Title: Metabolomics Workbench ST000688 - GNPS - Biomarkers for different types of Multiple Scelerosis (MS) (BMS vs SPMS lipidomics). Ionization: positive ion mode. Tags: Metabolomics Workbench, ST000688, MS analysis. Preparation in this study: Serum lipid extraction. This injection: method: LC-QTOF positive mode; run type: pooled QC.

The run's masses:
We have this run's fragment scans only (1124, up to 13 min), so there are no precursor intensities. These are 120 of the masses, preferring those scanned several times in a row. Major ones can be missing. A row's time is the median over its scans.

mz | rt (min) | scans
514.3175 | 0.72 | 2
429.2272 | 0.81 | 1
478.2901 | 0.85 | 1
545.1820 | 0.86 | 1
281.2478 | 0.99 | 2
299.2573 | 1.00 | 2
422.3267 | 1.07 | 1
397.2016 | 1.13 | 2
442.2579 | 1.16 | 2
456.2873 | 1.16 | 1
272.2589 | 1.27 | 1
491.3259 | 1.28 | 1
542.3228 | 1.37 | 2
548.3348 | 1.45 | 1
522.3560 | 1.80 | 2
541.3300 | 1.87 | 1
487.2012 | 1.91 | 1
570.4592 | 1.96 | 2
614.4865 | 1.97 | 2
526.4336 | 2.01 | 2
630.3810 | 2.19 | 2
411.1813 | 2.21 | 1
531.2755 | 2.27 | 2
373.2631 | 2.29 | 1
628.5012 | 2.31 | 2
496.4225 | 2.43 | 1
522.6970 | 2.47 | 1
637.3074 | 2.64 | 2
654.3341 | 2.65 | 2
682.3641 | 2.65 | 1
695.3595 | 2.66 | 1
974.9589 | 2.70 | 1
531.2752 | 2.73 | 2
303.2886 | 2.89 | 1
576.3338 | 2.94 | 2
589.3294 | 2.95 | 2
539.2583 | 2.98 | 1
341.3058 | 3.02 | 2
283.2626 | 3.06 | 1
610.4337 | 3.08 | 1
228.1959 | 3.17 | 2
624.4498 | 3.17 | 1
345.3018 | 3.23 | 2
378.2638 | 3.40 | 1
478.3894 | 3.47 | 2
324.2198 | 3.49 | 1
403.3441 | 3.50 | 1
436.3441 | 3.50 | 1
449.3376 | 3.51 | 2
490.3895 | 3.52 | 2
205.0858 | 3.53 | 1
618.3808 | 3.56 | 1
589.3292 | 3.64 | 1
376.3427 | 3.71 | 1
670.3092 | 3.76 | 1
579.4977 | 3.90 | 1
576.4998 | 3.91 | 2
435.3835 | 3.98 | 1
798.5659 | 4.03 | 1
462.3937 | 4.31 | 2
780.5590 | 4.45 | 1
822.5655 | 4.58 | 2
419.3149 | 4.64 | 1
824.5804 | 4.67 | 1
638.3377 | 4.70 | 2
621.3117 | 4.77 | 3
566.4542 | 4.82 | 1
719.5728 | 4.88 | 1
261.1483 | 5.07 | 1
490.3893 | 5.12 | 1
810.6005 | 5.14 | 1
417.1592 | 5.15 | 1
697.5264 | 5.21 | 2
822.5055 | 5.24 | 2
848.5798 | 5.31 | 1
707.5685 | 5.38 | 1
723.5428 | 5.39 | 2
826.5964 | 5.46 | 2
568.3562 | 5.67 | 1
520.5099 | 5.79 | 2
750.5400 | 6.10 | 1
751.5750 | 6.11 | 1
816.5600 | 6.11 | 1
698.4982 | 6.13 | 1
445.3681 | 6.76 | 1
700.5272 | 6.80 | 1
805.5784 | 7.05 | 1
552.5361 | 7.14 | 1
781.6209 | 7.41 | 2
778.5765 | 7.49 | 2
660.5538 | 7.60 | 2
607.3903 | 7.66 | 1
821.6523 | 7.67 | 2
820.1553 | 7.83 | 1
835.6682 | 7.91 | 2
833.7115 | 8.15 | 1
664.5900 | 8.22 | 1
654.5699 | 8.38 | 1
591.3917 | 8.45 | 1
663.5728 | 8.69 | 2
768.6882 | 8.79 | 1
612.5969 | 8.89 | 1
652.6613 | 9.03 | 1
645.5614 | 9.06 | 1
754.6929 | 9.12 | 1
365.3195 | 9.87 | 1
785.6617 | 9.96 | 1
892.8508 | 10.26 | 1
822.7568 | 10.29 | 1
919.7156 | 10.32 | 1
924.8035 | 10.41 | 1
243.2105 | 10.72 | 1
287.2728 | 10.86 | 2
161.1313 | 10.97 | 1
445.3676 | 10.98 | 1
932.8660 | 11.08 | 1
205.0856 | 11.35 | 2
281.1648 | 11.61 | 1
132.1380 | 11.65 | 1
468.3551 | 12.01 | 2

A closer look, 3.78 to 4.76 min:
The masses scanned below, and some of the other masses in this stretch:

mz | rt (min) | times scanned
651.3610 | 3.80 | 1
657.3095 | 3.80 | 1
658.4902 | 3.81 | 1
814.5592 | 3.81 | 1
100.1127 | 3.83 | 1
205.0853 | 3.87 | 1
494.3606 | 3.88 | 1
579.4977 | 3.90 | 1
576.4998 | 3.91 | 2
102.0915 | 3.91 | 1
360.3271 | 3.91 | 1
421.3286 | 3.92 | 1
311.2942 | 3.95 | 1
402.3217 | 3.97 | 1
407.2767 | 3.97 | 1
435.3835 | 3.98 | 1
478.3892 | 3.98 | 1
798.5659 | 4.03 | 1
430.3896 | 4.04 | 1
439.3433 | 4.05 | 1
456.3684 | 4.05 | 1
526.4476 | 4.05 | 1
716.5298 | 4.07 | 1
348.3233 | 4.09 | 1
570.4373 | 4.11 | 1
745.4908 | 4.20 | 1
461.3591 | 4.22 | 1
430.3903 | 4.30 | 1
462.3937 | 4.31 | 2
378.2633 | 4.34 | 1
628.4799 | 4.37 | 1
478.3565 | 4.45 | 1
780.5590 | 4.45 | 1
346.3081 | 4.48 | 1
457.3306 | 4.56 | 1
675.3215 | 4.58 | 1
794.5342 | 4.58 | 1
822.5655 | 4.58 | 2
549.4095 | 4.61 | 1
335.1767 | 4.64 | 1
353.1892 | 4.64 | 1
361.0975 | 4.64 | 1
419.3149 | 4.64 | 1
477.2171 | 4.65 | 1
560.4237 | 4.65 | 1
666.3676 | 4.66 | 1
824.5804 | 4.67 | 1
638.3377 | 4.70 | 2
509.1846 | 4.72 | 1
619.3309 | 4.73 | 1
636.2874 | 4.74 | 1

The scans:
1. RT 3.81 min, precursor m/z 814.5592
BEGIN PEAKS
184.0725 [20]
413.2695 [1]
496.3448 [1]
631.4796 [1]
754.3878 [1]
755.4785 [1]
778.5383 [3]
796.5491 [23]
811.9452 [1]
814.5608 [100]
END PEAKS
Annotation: Ion formula probably C44H81NO10P+. Likely class: Glycerophospholipids.
Peak assignments:
  m/z 184.0725 C5H15NO4P+
  m/z 778.5383 C44H77NO8P+ loss of 2 H2O
  m/z 796.5491 C44H79NO9P+ loss of H2O
  m/z 814.5608 precursor

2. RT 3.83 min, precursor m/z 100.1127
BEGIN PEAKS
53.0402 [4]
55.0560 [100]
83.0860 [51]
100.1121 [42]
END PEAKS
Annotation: Ion formula C6H14N+; adduct and structure open. Much of the strong signal is not assigned to this ion.

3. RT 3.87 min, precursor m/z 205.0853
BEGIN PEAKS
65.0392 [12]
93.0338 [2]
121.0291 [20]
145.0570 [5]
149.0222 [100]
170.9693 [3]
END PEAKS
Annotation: Likely Monobutyl phthalate, CCCCOC(=O)c1ccccc1C(=O)O or a close isomer (C12H14O4, [M+H-H2O]+).
Structure candidates for C12H14O4 [M+H-H2O]+, most likely first:
  Monobutyl phthalate, CCCCOC(=O)c1ccccc1C(=O)O, p=0.38
  other, p=0.62
Peak assignments:
  m/z 65.0392 C5H5+ loss of C7H8O3
  m/z 121.0291 C7H5O2+ loss of C5H8O
  m/z 149.0222 C8H5O3+ loss of C4H8

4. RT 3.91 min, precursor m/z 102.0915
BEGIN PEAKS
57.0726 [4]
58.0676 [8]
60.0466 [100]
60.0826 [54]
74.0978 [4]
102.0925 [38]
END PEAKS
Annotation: Ion formula probably C5H12NO+.

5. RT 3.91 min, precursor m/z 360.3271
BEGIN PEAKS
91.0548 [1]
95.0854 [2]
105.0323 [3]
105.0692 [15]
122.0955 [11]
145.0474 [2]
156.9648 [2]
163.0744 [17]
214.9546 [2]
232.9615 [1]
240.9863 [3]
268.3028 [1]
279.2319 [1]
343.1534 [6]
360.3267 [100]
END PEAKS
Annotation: Ion formula C24H42NO+; adduct and structure open.

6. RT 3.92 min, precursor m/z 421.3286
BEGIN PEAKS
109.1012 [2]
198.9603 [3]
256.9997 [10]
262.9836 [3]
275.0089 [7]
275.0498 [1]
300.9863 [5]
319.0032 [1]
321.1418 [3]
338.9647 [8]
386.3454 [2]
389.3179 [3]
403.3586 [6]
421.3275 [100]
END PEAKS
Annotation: Ion formula probably C24H46NaO4+. Another ion of the same compound would help confirm this.

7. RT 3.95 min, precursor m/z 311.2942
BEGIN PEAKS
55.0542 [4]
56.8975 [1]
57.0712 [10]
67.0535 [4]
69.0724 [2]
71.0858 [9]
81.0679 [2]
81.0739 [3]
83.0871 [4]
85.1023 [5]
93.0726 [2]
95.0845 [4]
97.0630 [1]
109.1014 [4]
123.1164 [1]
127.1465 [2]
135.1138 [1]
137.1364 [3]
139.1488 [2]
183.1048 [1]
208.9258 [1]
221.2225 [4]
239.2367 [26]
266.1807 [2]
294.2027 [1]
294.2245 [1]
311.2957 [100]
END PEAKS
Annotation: C20H39O2+; most likely C20H38O2 as [M+H]+. No structure assigned. This scan alone may not settle the call.
Peak assignments:
  m/z 55.0542 C4H7+
  m/z 67.0535 C5H7+
  m/z 71.0858 C5H11+
  m/z 95.0845 C7H11+
  m/z 109.1014 C8H13+
  m/z 139.1488 C10H19+ loss of C10H20O2
  m/z 239.2367 C16H31O+ loss of C4H8O
  m/z 311.2957 precursor

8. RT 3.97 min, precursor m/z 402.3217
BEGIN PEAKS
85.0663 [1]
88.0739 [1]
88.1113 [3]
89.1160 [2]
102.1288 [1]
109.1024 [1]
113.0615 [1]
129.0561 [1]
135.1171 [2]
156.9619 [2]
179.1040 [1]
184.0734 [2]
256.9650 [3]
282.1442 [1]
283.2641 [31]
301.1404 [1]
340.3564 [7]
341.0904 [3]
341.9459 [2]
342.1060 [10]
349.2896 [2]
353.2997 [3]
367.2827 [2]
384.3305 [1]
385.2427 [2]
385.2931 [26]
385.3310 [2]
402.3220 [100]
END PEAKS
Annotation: Ion formula probably C22H44NO5+.
Peak assignments:
  m/z 88.1113 C5H14N+
  m/z 135.1171 C10H15+
  m/z 283.2641 C18H35O2+ loss of C4H9NO3
  m/z 367.2827 C22H39O4+ loss of H2O + NH3
  m/z 385.2931 C22H41O5+ loss of NH3
  m/z 402.3220 precursor

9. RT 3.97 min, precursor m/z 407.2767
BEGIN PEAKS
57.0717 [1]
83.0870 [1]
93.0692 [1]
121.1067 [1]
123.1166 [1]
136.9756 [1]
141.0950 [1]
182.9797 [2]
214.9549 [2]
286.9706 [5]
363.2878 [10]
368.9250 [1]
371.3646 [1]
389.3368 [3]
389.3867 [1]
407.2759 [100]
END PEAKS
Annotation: Neutral losses: CO2 to 363.2878. Fragments with one fitting formula: 123.1166 C9H15+, 93.0692 C7H9+.

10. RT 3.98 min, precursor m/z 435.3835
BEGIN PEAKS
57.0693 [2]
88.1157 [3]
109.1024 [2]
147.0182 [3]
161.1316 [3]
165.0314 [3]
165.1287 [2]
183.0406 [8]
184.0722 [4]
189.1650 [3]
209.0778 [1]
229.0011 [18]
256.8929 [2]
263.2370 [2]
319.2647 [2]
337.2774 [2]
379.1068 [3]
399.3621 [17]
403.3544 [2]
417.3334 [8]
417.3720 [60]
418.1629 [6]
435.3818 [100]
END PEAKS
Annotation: Ion formula probably C28H51O3+. This scan alone may not settle the call.
Peak assignments:
  m/z 161.1316 C12H17+
  m/z 399.3621 C28H47O+ loss of 2 H2O
  m/z 417.3720 C28H49O2+ loss of H2O
  m/z 435.3818 precursor

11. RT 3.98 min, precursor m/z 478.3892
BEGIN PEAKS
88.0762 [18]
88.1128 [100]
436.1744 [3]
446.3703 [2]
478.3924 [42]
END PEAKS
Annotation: Ion formula probably C29H52NO4+. This scan alone may not settle the call.
Peak assignments:
  m/z 88.0762 C4H10NO+
  m/z 88.1128 C5H14N+
  m/z 478.3924 precursor

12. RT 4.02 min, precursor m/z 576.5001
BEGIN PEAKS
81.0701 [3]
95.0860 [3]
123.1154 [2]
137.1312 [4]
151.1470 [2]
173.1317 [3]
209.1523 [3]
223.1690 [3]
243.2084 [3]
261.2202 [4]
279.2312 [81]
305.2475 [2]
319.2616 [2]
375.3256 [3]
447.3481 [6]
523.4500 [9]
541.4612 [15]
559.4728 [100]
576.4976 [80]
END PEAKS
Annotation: C36H66NO4+; most likely C36H62O4 as [M+NH4]+. No structure assigned.
Peak assignments:
  m/z 261.2202 C18H29O+
  m/z 279.2312 C18H31O2+
  m/z 447.3481 C28H47O4+ loss of C8H19N
  m/z 523.4500 C36H59O2+ loss of 2 H2O + NH3
  m/z 541.4612 C36H61O3+ loss of H2O + NH3
  m/z 559.4728 C36H63O4+ loss of NH3
  m/z 576.4976 precursor

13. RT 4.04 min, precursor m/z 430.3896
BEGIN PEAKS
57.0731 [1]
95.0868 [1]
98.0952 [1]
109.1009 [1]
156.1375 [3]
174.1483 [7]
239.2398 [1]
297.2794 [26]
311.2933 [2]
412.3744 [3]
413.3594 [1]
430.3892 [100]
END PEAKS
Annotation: Ion formula C25H52NO4+; adduct and structure open.
Peak assignments:
  m/z 156.1375 C9H18NO+
  m/z 174.1483 C9H20NO2+
  m/z 297.2794 C19H37O2+ loss of C6H15NO2
  m/z 311.2933 C20H39O2+ loss of C5H13NO2
  m/z 430.3892 precursor

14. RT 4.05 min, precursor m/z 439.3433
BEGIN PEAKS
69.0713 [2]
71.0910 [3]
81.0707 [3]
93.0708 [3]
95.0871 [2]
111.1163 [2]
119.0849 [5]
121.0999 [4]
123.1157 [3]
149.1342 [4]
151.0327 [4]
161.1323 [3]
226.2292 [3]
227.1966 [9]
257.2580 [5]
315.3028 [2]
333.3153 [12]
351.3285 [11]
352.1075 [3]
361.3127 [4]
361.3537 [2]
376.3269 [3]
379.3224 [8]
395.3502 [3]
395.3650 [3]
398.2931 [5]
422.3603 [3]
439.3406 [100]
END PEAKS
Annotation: Ion formula probably C26H47O5+.

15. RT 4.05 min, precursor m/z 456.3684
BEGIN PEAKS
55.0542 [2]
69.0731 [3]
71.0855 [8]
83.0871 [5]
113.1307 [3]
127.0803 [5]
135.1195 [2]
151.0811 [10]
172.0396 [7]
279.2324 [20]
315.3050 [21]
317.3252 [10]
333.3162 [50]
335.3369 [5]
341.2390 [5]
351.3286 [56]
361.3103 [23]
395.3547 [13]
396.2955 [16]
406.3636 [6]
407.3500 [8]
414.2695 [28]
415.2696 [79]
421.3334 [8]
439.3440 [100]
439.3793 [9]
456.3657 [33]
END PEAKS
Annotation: C26H50NO5+; most likely C26H46O5 as [M+NH4]+. No structure assigned. This scan alone may not settle the call.
Structure candidates for C26H46O5 [M+NH4]+, most likely first:
  CCCCCCCCCCCCCCCCCC=C1CC(CO)(COC(C)=O)OC1=O, p=0.37
  other, p=0.63
Peak assignments:
  m/z 71.0855 C5H11+
  m/z 279.2324 C18H31O2+ loss of C8H19NO3
  m/z 315.3050 C23H39+
  m/z 333.3162 C23H41O+ loss of C3H9NO4
  m/z 361.3103 C24H41O2+
  m/z 421.3334 C26H45O4+ loss of H2O + NH3
  m/z 439.3440 C26H47O5+ loss of NH3
  m/z 456.3657 precursor

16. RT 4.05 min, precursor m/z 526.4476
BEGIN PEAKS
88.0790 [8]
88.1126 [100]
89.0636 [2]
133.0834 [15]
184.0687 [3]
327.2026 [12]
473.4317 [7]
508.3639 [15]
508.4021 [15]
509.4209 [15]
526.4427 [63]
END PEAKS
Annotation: Tentative formulas, best first: C31H60NO5+, score 0.65. Neutral losses: NH3 to 509.4209. Fragments with one fitting formula: 88.1126 C5H14N+.

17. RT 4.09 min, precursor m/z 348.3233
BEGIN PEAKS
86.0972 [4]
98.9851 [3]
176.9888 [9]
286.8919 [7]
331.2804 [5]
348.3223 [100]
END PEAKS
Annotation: Ion formula probably C21H43NNaO+. Another ion of the same compound would help confirm this.

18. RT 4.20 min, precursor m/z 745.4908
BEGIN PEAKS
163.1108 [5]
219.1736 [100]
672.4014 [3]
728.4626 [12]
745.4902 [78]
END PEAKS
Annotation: [M+NH4]+ of C44H61N3O6; best candidate, uncertain: CC(C)(C)c1cc(Cn2c(=O)n(Cc3cc(C(C)(C)C)c(O)c(C(C)(C)C)c3)c(=O)n(Cc3cc(C(C)(C)C)c(O)c(C(C)(C)C)c3)c2=O)ccc1O. Likely class: Benzene and substituted derivatives.
Structure candidates for C44H61N3O6 [M+NH4]+, most likely first:
  CC(C)(C)c1cc(Cn2c(=O)n(Cc3cc(C(C)(C)C)c(O)c(C(C)(C)C)c3)c(=O)n(Cc3cc(C(C)(C)C)c(O)c(C(C)(C)C)c3)c2=O)ccc1O, p=0.67
  other, p=0.33
Peak assignments:
  m/z 163.1108 C11H15O+
  m/z 219.1736 C15H23O+
  m/z 728.4626 C44H62N3O6+ loss of NH3
  m/z 745.4902 precursor

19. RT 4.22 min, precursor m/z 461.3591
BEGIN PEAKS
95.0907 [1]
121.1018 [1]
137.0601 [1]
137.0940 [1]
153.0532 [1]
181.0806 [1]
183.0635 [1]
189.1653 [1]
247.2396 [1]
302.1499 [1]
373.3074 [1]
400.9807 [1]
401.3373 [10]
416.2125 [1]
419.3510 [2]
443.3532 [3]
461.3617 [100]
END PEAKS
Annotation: Neutral losses: C2H4O2 to 401.3373. Fragments with one fitting formula: 121.1018 C9H13+.

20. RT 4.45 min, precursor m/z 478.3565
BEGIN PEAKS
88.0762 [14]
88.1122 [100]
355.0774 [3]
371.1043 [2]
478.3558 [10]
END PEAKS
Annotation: Tentative formulas, best first: C25H52NO5S+, score 0.26. Fragments with one fitting formula: 88.1122 C5H14N+, 88.0762 C4H10NO+.

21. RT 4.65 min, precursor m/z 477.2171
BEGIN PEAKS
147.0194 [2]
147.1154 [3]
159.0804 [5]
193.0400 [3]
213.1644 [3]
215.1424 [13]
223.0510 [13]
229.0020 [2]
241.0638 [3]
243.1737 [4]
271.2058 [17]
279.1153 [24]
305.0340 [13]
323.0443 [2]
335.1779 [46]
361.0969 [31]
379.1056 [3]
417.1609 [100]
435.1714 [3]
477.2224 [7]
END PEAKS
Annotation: Tentative formulas, best first: C31H29N2O3+, score 0.18.

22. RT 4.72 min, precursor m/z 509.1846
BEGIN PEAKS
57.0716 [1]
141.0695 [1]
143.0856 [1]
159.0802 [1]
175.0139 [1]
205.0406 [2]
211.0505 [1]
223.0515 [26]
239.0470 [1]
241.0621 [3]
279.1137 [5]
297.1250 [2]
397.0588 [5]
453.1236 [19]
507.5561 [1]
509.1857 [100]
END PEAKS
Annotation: Reads as metal adduct ion.

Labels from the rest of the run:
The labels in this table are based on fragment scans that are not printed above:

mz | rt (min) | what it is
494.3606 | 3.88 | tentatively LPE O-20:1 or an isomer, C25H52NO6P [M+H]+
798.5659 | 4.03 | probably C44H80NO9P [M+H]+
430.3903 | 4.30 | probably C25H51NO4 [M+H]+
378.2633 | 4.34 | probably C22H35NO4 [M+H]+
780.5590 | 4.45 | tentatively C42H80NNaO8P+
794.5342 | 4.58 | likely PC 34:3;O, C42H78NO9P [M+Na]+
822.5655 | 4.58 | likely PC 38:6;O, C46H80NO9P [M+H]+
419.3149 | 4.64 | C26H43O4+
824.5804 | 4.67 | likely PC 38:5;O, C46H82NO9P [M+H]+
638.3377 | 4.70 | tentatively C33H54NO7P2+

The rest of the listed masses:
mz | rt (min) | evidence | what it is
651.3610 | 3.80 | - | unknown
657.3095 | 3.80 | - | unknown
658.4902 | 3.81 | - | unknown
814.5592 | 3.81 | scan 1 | tentatively C44H81NO10P+
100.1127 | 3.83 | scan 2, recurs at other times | probably C6H14N+ (the spectrum may be mixed) (perhaps background, or a peak's tail)
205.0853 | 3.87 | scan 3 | likely Monobutyl phthalate or an isomer, C12H14O4 [M+H-H2O]+, usually a lab contaminant
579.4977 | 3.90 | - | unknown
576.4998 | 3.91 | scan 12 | probably C36H62O4 [M+NH4]+
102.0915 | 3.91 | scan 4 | tentatively C5H12NO+
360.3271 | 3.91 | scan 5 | probably C24H42NO+
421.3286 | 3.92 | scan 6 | tentatively C24H46NaO4+
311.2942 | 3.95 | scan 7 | probably C20H38O2 [M+H]+
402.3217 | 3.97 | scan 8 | tentatively C22H44NO5+
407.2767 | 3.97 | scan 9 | unknown
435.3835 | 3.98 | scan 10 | tentatively C28H51O3+
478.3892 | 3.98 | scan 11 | tentatively C29H52NO4+
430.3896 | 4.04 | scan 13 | C25H52NO4+
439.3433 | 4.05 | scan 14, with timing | probably [M+H]+ of the molecule that gives 456.3684 (C26H46O5)
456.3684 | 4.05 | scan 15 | probably C26H46O5 [M+NH4]+
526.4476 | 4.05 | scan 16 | unknown
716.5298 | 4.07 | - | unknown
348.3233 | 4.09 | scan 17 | tentatively C21H43NNaO+
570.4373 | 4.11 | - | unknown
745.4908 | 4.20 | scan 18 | tentatively CC(C)(C)c1cc(Cn2c(=O)n(Cc3cc(C(C)(C)C)c(O)c(C(C)(C)C)c3)c(=O)n(Cc3cc(C(C)(C)C)c(O)c(C(C)(C)C)c3)c2=O)ccc1O, C44H61N3O6 [M+NH4]+, usually a lab contaminant
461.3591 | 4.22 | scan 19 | unknown
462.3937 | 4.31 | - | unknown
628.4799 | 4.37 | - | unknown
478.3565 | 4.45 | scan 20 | unknown
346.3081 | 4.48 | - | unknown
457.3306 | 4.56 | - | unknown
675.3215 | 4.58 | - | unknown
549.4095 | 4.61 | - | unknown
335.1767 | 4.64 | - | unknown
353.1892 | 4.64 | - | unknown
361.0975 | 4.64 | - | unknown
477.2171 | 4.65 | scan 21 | unknown
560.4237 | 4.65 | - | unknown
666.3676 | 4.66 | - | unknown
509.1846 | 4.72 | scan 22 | probably a metal adduct ion
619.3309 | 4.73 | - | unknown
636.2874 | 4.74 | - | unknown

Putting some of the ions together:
- At 4.05 min, 2 masses probably come from one molecule, C26H46O5: 456.3684 [M+NH4]+ and 439.3433 [M+H]+.